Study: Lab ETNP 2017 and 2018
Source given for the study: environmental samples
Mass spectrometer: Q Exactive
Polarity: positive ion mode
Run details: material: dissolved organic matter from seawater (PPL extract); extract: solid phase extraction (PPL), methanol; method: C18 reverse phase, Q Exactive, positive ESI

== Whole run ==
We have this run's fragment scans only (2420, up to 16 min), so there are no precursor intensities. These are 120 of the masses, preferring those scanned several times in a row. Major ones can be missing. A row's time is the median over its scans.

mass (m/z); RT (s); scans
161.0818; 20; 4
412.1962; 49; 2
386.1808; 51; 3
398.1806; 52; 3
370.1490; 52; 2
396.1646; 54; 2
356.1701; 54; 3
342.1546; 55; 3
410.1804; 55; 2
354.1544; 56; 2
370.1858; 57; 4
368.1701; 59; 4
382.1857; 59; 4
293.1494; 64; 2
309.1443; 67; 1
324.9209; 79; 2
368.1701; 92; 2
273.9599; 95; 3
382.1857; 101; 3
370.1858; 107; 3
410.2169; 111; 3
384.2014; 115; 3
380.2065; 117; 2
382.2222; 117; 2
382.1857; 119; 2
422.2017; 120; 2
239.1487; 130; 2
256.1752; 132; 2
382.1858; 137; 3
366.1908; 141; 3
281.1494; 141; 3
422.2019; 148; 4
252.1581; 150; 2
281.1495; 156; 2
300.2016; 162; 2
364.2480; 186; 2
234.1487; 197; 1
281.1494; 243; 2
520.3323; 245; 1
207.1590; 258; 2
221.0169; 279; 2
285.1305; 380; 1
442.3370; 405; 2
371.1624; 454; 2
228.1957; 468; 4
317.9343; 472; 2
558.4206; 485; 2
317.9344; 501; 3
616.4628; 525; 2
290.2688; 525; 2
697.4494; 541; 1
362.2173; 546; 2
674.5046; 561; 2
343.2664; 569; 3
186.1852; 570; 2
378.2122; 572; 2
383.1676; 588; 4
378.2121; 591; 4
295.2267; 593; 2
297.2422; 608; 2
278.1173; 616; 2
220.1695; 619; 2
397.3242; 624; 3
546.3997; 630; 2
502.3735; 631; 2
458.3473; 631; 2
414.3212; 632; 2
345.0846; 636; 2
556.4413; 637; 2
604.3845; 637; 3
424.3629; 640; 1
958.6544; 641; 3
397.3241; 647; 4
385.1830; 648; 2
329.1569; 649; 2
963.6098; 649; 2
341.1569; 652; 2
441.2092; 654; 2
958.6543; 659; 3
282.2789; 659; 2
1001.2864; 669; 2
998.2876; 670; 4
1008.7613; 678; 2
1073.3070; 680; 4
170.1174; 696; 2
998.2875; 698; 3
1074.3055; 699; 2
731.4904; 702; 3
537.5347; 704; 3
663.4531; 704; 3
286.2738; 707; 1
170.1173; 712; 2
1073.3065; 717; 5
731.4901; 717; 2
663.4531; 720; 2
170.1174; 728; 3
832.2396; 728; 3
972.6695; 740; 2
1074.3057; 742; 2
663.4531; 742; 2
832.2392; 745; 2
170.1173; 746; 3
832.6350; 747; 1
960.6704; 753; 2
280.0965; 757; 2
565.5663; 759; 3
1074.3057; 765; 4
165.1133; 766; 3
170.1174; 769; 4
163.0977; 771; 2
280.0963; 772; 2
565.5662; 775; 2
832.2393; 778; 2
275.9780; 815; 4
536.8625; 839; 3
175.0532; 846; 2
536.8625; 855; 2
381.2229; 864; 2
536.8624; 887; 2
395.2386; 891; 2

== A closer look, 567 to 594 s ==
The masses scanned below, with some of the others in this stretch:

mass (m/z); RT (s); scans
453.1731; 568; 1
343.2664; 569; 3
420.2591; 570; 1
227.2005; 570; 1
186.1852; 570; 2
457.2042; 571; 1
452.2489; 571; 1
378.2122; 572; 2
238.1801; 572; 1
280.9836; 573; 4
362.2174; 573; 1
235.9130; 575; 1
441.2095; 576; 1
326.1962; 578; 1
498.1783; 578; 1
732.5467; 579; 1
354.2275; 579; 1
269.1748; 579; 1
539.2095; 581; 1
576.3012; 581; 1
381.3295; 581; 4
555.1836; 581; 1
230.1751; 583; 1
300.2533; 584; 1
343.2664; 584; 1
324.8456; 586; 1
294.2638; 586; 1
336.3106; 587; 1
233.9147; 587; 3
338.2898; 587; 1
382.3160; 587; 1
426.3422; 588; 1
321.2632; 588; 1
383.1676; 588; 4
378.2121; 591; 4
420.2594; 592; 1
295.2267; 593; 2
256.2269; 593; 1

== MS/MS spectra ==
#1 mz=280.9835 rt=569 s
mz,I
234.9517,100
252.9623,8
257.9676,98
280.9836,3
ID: Likely inorganic or metal-containing ion. Confidence 0.80.

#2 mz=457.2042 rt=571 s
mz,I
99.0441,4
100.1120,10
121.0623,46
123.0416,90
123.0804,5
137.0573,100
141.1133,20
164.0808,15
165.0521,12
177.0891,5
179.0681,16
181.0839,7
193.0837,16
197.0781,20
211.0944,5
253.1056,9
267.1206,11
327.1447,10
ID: Ion C20H34NaO10+, likely [M+Na]+ of C20H34O10; structure open. Confidence 0.84.
Fragment ions:
  267.1206 C12H20NaO5+ (loss of C8H14O5)
  211.0944 C9H16NaO4+
  197.0781 C8H14NaO4+
  193.0837 C9H14NaO3+
  181.0839 C8H14NaO3+
  179.0681 C8H12NaO3+
  177.0891 C9H14NaO2+
  165.0521 C7H10NaO3+
  137.0573 C6H10NaO2+
  123.0804 C8H11O+
  123.0416 C5H8NaO2+
  121.0623 C6H10NaO+
  99.0441 C5H7O2+

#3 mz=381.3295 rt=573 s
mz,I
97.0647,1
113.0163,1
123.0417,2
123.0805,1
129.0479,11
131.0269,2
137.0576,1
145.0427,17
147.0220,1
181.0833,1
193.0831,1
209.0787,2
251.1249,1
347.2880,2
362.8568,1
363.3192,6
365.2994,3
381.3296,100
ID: Losses from the precursor: H2O to 363.3192. Small ions: 123.0805 C8H11O+, 97.0647 C6H9O+.

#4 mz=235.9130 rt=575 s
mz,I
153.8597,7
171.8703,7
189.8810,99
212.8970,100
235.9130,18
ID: Likely inorganic or metal-containing ion. Confidence 0.80.

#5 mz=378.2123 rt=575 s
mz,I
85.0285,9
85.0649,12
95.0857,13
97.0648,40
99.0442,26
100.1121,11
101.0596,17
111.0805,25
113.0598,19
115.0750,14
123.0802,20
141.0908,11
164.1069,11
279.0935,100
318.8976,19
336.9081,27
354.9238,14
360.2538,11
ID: Ion C17H32NO8+, likely [M+NH4]+ of C17H28O8; structure open. Confidence 0.78.
Fragment ions:
  164.1069 C10H14NO+
  141.0908 C8H13O2+
  123.0802 C8H11O+
  115.0750 C6H11O2+
  113.0598 C6H9O2+
  111.0805 C7H11O+
  101.0596 C5H9O2+
  99.0442 C5H7O2+
  97.0648 C6H9O+
  95.0857 C7H11+
  85.0649 C5H9O+
  85.0285 C4H5O2+

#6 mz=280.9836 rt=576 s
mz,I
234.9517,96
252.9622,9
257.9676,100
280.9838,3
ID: Likely inorganic or metal-containing ion. Confidence 0.80.

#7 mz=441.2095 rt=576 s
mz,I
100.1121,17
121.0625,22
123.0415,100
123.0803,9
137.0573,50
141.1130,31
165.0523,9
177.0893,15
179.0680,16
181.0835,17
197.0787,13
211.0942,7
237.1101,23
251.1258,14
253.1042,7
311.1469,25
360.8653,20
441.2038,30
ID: Ion C20H34NaO9+, likely [M+Na]+ of C20H34O9; structure open. Confidence 0.76.
Fragment ions:
  311.1469 C14H24NaO6+ (loss of C6H10O3)
  253.1042 C11H18NaO5+ (loss of C9H16O4)
  251.1258 C12H20NaO4+ (loss of C8H14O5)
  237.1101 C11H18NaO4+
  211.0942 C9H16NaO4+
  197.0787 C8H14NaO4+
  181.0835 C8H14NaO3+
  179.0680 C8H12NaO3+
  177.0893 C9H14NaO2+
  165.0523 C7H10NaO3+
  137.0573 C6H10NaO2+
  123.0803 C8H11O+
  123.0415 C5H8NaO2+
  121.0625 C6H10NaO+

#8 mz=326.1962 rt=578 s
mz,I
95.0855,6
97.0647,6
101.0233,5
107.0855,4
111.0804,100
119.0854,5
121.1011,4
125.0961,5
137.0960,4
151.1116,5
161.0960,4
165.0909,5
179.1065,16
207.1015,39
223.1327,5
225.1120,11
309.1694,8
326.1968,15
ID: Tentative composition C17H28NO5+. Confidence 0.88.
Fragment ions:
  326.1968 C17H28NO5+ precursor
  309.1694 C17H25O5+ (loss of NH3)
  225.1120 C12H17O4+ (loss of C5H11NO)
  223.1327 C13H19O3+ (loss of C4H9NO2)
  207.1015 C12H15O3+ (loss of C5H13NO2)
  179.1065 C11H15O2+ (loss of C6H13NO3)
  165.0909 C10H13O2+ (loss of C7H15NO3)
  161.0960 C11H13O+ (loss of C6H15NO4)
  151.1116 C10H15O+ (loss of C7H13NO4)
  125.0961 C8H13O+
  121.1011 C9H13+
  119.0854 C9H11+
  111.0804 C7H11O+
  107.0855 C8H11+
  101.0233 C4H5O3+
  97.0647 C6H9O+
  95.0855 C7H11+

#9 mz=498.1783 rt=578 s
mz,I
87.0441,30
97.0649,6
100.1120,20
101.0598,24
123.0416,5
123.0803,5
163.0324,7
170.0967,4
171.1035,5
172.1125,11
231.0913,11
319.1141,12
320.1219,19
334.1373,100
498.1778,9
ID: Small ions: 172.1125 C12H14N+, 101.0598 C5H9O2+, 100.1120 C6H14N+, 97.0649 C6H9O+, 87.0441 C4H7O2+.

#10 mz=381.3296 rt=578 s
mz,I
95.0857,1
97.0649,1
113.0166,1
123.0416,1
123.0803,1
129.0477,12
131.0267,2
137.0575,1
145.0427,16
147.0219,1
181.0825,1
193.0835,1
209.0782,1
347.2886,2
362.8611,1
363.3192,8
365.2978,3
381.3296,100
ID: Losses from the precursor: H2O to 363.3192. Small ions: 123.0803 C8H11O+.

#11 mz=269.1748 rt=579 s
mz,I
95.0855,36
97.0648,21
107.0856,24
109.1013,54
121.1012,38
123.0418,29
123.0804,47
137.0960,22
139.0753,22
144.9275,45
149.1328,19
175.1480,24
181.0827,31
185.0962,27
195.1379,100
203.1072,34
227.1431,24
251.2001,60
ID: Ion formula C15H25O4+; adduct and structure open. A better scan would help confirm this. Confidence 0.98.
Fragment ions:
  203.1072 C13H15O2+
  195.1379 C12H19O2+ (loss of C3H6O2)
  185.0962 C13H13O+
  175.1480 C13H19+ (loss of C2H6O4)
  149.1328 C11H17+ (loss of C4H8O4)
  139.0753 C8H11O2+ (loss of C7H14O2)
  137.0960 C9H13O+ (loss of C6H12O3)
  123.0804 C8H11O+ (loss of C7H14O3)
  121.1012 C9H13+ (loss of C6H12O4)
  109.1013 C8H13+ (loss of C7H12O4)
  107.0856 C8H11+ (loss of C7H14O4)
  97.0648 C6H9O+ (loss of C9H16O3)
  95.0855 C7H11+ (loss of C8H14O4)

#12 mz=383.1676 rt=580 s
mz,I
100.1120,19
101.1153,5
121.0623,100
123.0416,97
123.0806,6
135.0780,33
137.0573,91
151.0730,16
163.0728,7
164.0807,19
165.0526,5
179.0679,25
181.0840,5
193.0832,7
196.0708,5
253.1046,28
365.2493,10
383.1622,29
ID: Ion C17H28NaO8+, likely [M+Na]+ of C17H28O8; structure open. Confidence 0.80.
Fragment ions:
  253.1046 C11H18NaO5+ (loss of C6H10O3)
  193.0832 C9H14NaO3+ (loss of C8H14O5)
  181.0840 C8H14NaO3+
  179.0679 C8H12NaO3+
  165.0526 C7H10NaO3+
  163.0728 C8H12NaO2+
  151.0730 C7H12NaO2+
  137.0573 C6H10NaO2+
  135.0780 C7H12NaO+
  123.0806 C8H11O+
  123.0416 C5H8NaO2+
  121.0623 C6H10NaO+

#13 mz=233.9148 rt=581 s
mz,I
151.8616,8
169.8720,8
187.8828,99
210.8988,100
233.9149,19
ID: Likely inorganic or metal-containing ion. Confidence 0.80.

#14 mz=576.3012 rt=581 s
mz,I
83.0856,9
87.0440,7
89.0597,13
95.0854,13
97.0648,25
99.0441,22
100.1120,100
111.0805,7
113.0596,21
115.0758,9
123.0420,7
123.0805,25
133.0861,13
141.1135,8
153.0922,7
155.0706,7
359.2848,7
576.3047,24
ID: Small ions: 155.0706 C8H11O3+, 141.1135 C6H13N4+, 133.0861 C6H13O3+, 123.0805 C8H11O+, 113.0596 C6H9O2+, 111.0805 C7H11O+, 100.1120 C6H14N+, 99.0441 C5H7O2+, 97.0648 C6H9O+, 95.0854 C7H11+, 89.0597 C4H9O2+, 87.0440 C4H7O2+, 83.0856 C6H11+.

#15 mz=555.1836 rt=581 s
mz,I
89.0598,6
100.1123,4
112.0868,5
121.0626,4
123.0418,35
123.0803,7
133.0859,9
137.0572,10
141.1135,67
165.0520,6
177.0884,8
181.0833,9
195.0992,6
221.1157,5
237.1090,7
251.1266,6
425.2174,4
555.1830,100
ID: Small ions: 141.1135 C6H13N4+, 133.0859 C6H13O3+, 123.0803 C8H11O+, 112.0868 C5H10N3+, 100.1123 C6H14N+, 89.0598 C4H9O2+.

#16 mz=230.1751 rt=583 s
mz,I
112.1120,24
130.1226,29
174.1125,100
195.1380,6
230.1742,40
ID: Likely Icaridin, CCC(C)OC(=O)N1CCCCC1CCO (C12H23NO3, [M+H]+). Confidence 0.81. Class: Piperidines.
Fragment ions:
  230.1742 C12H24NO3+ precursor
  195.1380 C12H19O2+ (loss of H2O + NH3)
  174.1125 C8H16NO3+ from *OC(=O)N1CCCCC1CCO
  130.1226 C7H16NO+ from *N1CCCCC1CCO
  112.1120 C7H14N+ (loss of C5H10O3)
Ranked candidates for C12H23NO3 [M+H]+:
  Icaridin, CCC(C)OC(=O)N1CCCCC1CCO, p=81%
  not listed, p=19%

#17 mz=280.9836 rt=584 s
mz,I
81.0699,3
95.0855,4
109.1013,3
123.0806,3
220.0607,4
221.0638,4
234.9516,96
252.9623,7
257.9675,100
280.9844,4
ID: Likely inorganic or metal-containing ion. Confidence 0.80.

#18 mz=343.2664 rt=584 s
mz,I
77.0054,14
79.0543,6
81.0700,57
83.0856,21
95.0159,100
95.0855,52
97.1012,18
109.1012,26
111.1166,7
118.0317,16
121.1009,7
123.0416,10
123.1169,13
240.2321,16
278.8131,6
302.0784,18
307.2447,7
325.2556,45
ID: Ion C20H39O2S+, likely [M+H]+ of C20H38O2S; structure open. Confidence 0.72.
Fragment ions:
  325.2556 C20H37OS+ (loss of H2O)
  307.2447 C20H35S+ (loss of 2 H2O)
  123.1169 C9H15+
  121.1009 C9H13+
  111.1166 C8H15+
  109.1012 C8H13+
  97.1012 C7H13+
  95.0855 C7H11+
  95.0159 C2H7O2S+
  83.0856 C6H11+
  81.0700 C6H9+
  79.0543 C6H7+
  77.0054 C2H5OS+
Ranked candidates for C20H38O2S [M+H]+:
  CCCCCC=CCC=CCCCCCCCCS(=O)CCO (in silico), p=18%
  not listed, p=82%

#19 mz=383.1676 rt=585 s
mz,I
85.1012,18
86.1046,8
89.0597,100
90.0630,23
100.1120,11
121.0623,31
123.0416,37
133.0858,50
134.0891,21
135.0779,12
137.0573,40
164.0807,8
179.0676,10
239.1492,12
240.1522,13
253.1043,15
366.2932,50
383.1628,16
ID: Ion C17H28NaO8+, likely [M+Na]+ of C17H28O8; structure open. Confidence 0.70.
Fragment ions:
  253.1043 C11H18NaO5+ (loss of C6H10O3)
  239.1492 C10H23O6+ (loss of C7H5NaO2)
  179.0676 C8H12NaO3+
  137.0573 C6H10NaO2+
  135.0779 C7H12NaO+
  133.0858 C6H13O3+
  123.0416 C5H8NaO2+
  121.0623 C6H10NaO+
  89.0597 C4H9O2+
  85.1012 C6H13+

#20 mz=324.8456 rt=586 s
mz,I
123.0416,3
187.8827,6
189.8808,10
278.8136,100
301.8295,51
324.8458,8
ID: Likely inorganic or metal-containing ion. Confidence 0.80.

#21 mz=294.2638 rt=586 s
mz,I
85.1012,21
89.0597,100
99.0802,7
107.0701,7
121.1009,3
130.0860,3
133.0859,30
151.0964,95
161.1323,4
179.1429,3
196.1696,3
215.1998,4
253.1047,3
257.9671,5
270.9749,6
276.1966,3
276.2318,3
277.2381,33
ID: Ion C15H36NO4+, likely [M+NH4]+ of C15H32O4; structure open. Confidence 0.97. Class: Organooxygen compounds.
Fragment ions:
  277.2381 C15H33O4+ (loss of NH3)
  151.0964 C6H15O4+ (loss of C9H21N)
  107.0701 C4H11O3+ (loss of C11H25NO)
  99.0802 C6H11O+
  85.1012 C6H13+
Ranked candidates for C15H32O4 [M+NH4]+:
  2-[2-(2-nonoxyethoxy)ethoxy]ethanol, CCCCCCCCCOCCOCCOCCO, p=45%
  2-[2-[2-(7-methyloctoxy)ethoxy]ethoxy]ethanol, CC(C)CCCCCCOCCOCCOCCO, p=4%
  not listed, p=51%

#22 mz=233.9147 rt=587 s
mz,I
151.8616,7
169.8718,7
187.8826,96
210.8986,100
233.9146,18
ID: Likely inorganic or metal-containing ion. Confidence 0.80.

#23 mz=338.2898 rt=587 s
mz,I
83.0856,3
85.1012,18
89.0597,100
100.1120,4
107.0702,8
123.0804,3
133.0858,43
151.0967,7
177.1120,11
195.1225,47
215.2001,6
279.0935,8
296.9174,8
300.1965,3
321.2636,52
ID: Ion C17H40NO5+, likely [M+NH4]+ of C17H36O5; structure open. Confidence 0.99. Class: Organooxygen compounds.
Fragment ions:
  321.2636 C17H37O5+ (loss of NH3)
  195.1225 C8H19O5+ (loss of C9H21N)
  151.0967 C6H15O4+ (loss of C11H25NO)
  107.0702 C4H11O3+
  85.1012 C6H13+
Ranked candidates for C17H36O5 [M+NH4]+:
  2-[2-[2-(2-nonoxyethoxy)ethoxy]ethoxy]ethanol, CCCCCCCCCOCCOCCOCCOCCO, p=34%
  2-[2-[2-[2-(7-methyloctoxy)ethoxy]ethoxy]ethoxy]ethanol, CC(C)CCCCCCOCCOCCOCCOCCO, p=6%
  not listed, p=60%

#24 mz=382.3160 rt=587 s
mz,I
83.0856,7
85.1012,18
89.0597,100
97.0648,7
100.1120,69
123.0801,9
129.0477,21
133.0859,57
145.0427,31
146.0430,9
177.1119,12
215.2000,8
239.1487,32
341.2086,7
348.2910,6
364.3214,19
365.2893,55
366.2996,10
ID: Ion formula C19H44NO6+; adduct and structure open. Confidence 1.00. Class: Organooxygen compounds.
Fragment ions:
  365.2893 C19H41O6+ (loss of NH3)
  239.1487 C10H23O6+ (loss of C9H21N)
  177.1119 C8H17O4+
  133.0859 C6H13O3+
  123.0801 C8H11O+
  97.0648 C6H9O+
  89.0597 C4H9O2+
  85.1012 C6H13+
  83.0856 C6H11+

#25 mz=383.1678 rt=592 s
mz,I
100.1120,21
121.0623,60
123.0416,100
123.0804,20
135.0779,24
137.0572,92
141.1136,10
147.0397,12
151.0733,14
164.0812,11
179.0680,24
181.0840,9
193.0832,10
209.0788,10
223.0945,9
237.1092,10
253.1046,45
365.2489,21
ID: Ion C17H28NaO8+, likely [M+Na]+ of C17H28O8; structure open. Confidence 0.79.
Fragment ions:
  253.1046 C11H18NaO5+ (loss of C6H10O3)
  237.1092 C11H18NaO4+ (loss of C6H10O4)
  223.0945 C10H16NaO4+ (loss of C7H12O4)
  209.0788 C9H14NaO4+ (loss of C8H14O4)
  193.0832 C9H14NaO3+ (loss of C8H14O5)
  181.0840 C8H14NaO3+
  179.0680 C8H12NaO3+
  151.0733 C7H12NaO2+
  137.0572 C6H10NaO2+
  135.0779 C7H12NaO+
  123.0804 C8H11O+
  123.0416 C5H8NaO2+
  121.0623 C6H10NaO+

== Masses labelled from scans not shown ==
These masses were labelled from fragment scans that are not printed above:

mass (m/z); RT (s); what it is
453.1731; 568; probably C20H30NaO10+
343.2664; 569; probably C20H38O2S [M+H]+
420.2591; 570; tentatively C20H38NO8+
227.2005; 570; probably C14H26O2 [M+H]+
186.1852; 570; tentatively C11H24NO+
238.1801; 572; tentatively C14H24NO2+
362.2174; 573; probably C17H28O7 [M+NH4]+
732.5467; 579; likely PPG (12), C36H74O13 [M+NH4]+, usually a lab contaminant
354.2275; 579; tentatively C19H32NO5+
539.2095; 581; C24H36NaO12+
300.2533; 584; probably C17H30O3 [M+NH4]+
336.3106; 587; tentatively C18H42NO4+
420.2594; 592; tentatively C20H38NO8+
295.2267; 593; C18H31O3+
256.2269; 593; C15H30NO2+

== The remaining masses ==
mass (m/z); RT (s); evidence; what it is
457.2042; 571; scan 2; probably C20H34O10 [M+Na]+
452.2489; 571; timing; probably [M+NH4]+ of the molecule that gives 457.2042 (C20H34O10)
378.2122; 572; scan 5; probably C17H28O8 [M+NH4]+
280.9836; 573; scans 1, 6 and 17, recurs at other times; probably an inorganic or metal-containing ion (perhaps background, or a peak's tail)
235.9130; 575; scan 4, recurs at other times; probably an inorganic or metal-containing ion (perhaps background, or a peak's tail)
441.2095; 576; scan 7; probably C20H34O9 [M+Na]+
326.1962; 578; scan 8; tentatively C17H28NO5+
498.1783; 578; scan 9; not assigned
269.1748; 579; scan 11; probably C15H25O4+
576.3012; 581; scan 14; not assigned
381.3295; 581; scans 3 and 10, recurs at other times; not assigned (perhaps background, or a peak's tail)
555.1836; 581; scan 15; not assigned
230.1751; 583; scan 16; likely Icaridin, C12H23NO3 [M+H]+
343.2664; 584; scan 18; probably C20H38O2S [M+H]+
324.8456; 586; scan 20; probably an inorganic or metal-containing ion
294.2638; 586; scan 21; probably C15H32O4 [M+NH4]+
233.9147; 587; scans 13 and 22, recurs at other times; probably an inorganic or metal-containing ion (perhaps background, or a peak's tail)
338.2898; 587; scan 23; probably C17H36O5 [M+NH4]+
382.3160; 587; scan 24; C19H44NO6+
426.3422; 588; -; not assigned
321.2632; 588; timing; probably [M+H]+ of the molecule that gives 338.2898 (C17H36O5)
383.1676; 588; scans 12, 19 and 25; probably C17H28O8 [M+Na]+
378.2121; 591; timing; probably [M+NH4]+ of the molecule that gives 383.1676 (C17H28O8)

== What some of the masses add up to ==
- At 571 s, 2 masses probably come from one molecule, C20H34O10: 457.2042 [M+Na]+ and 452.2489 [M+NH4]+.
- At 587 s, 2 masses probably come from one molecule, C17H36O5: 338.2898 [M+NH4]+ and 321.2632 [M+H]+.
- At 588 s, 2 masses probably come from one molecule, C17H28O8: 383.1676 [M+Na]+ and 378.2121 [M+NH4]+.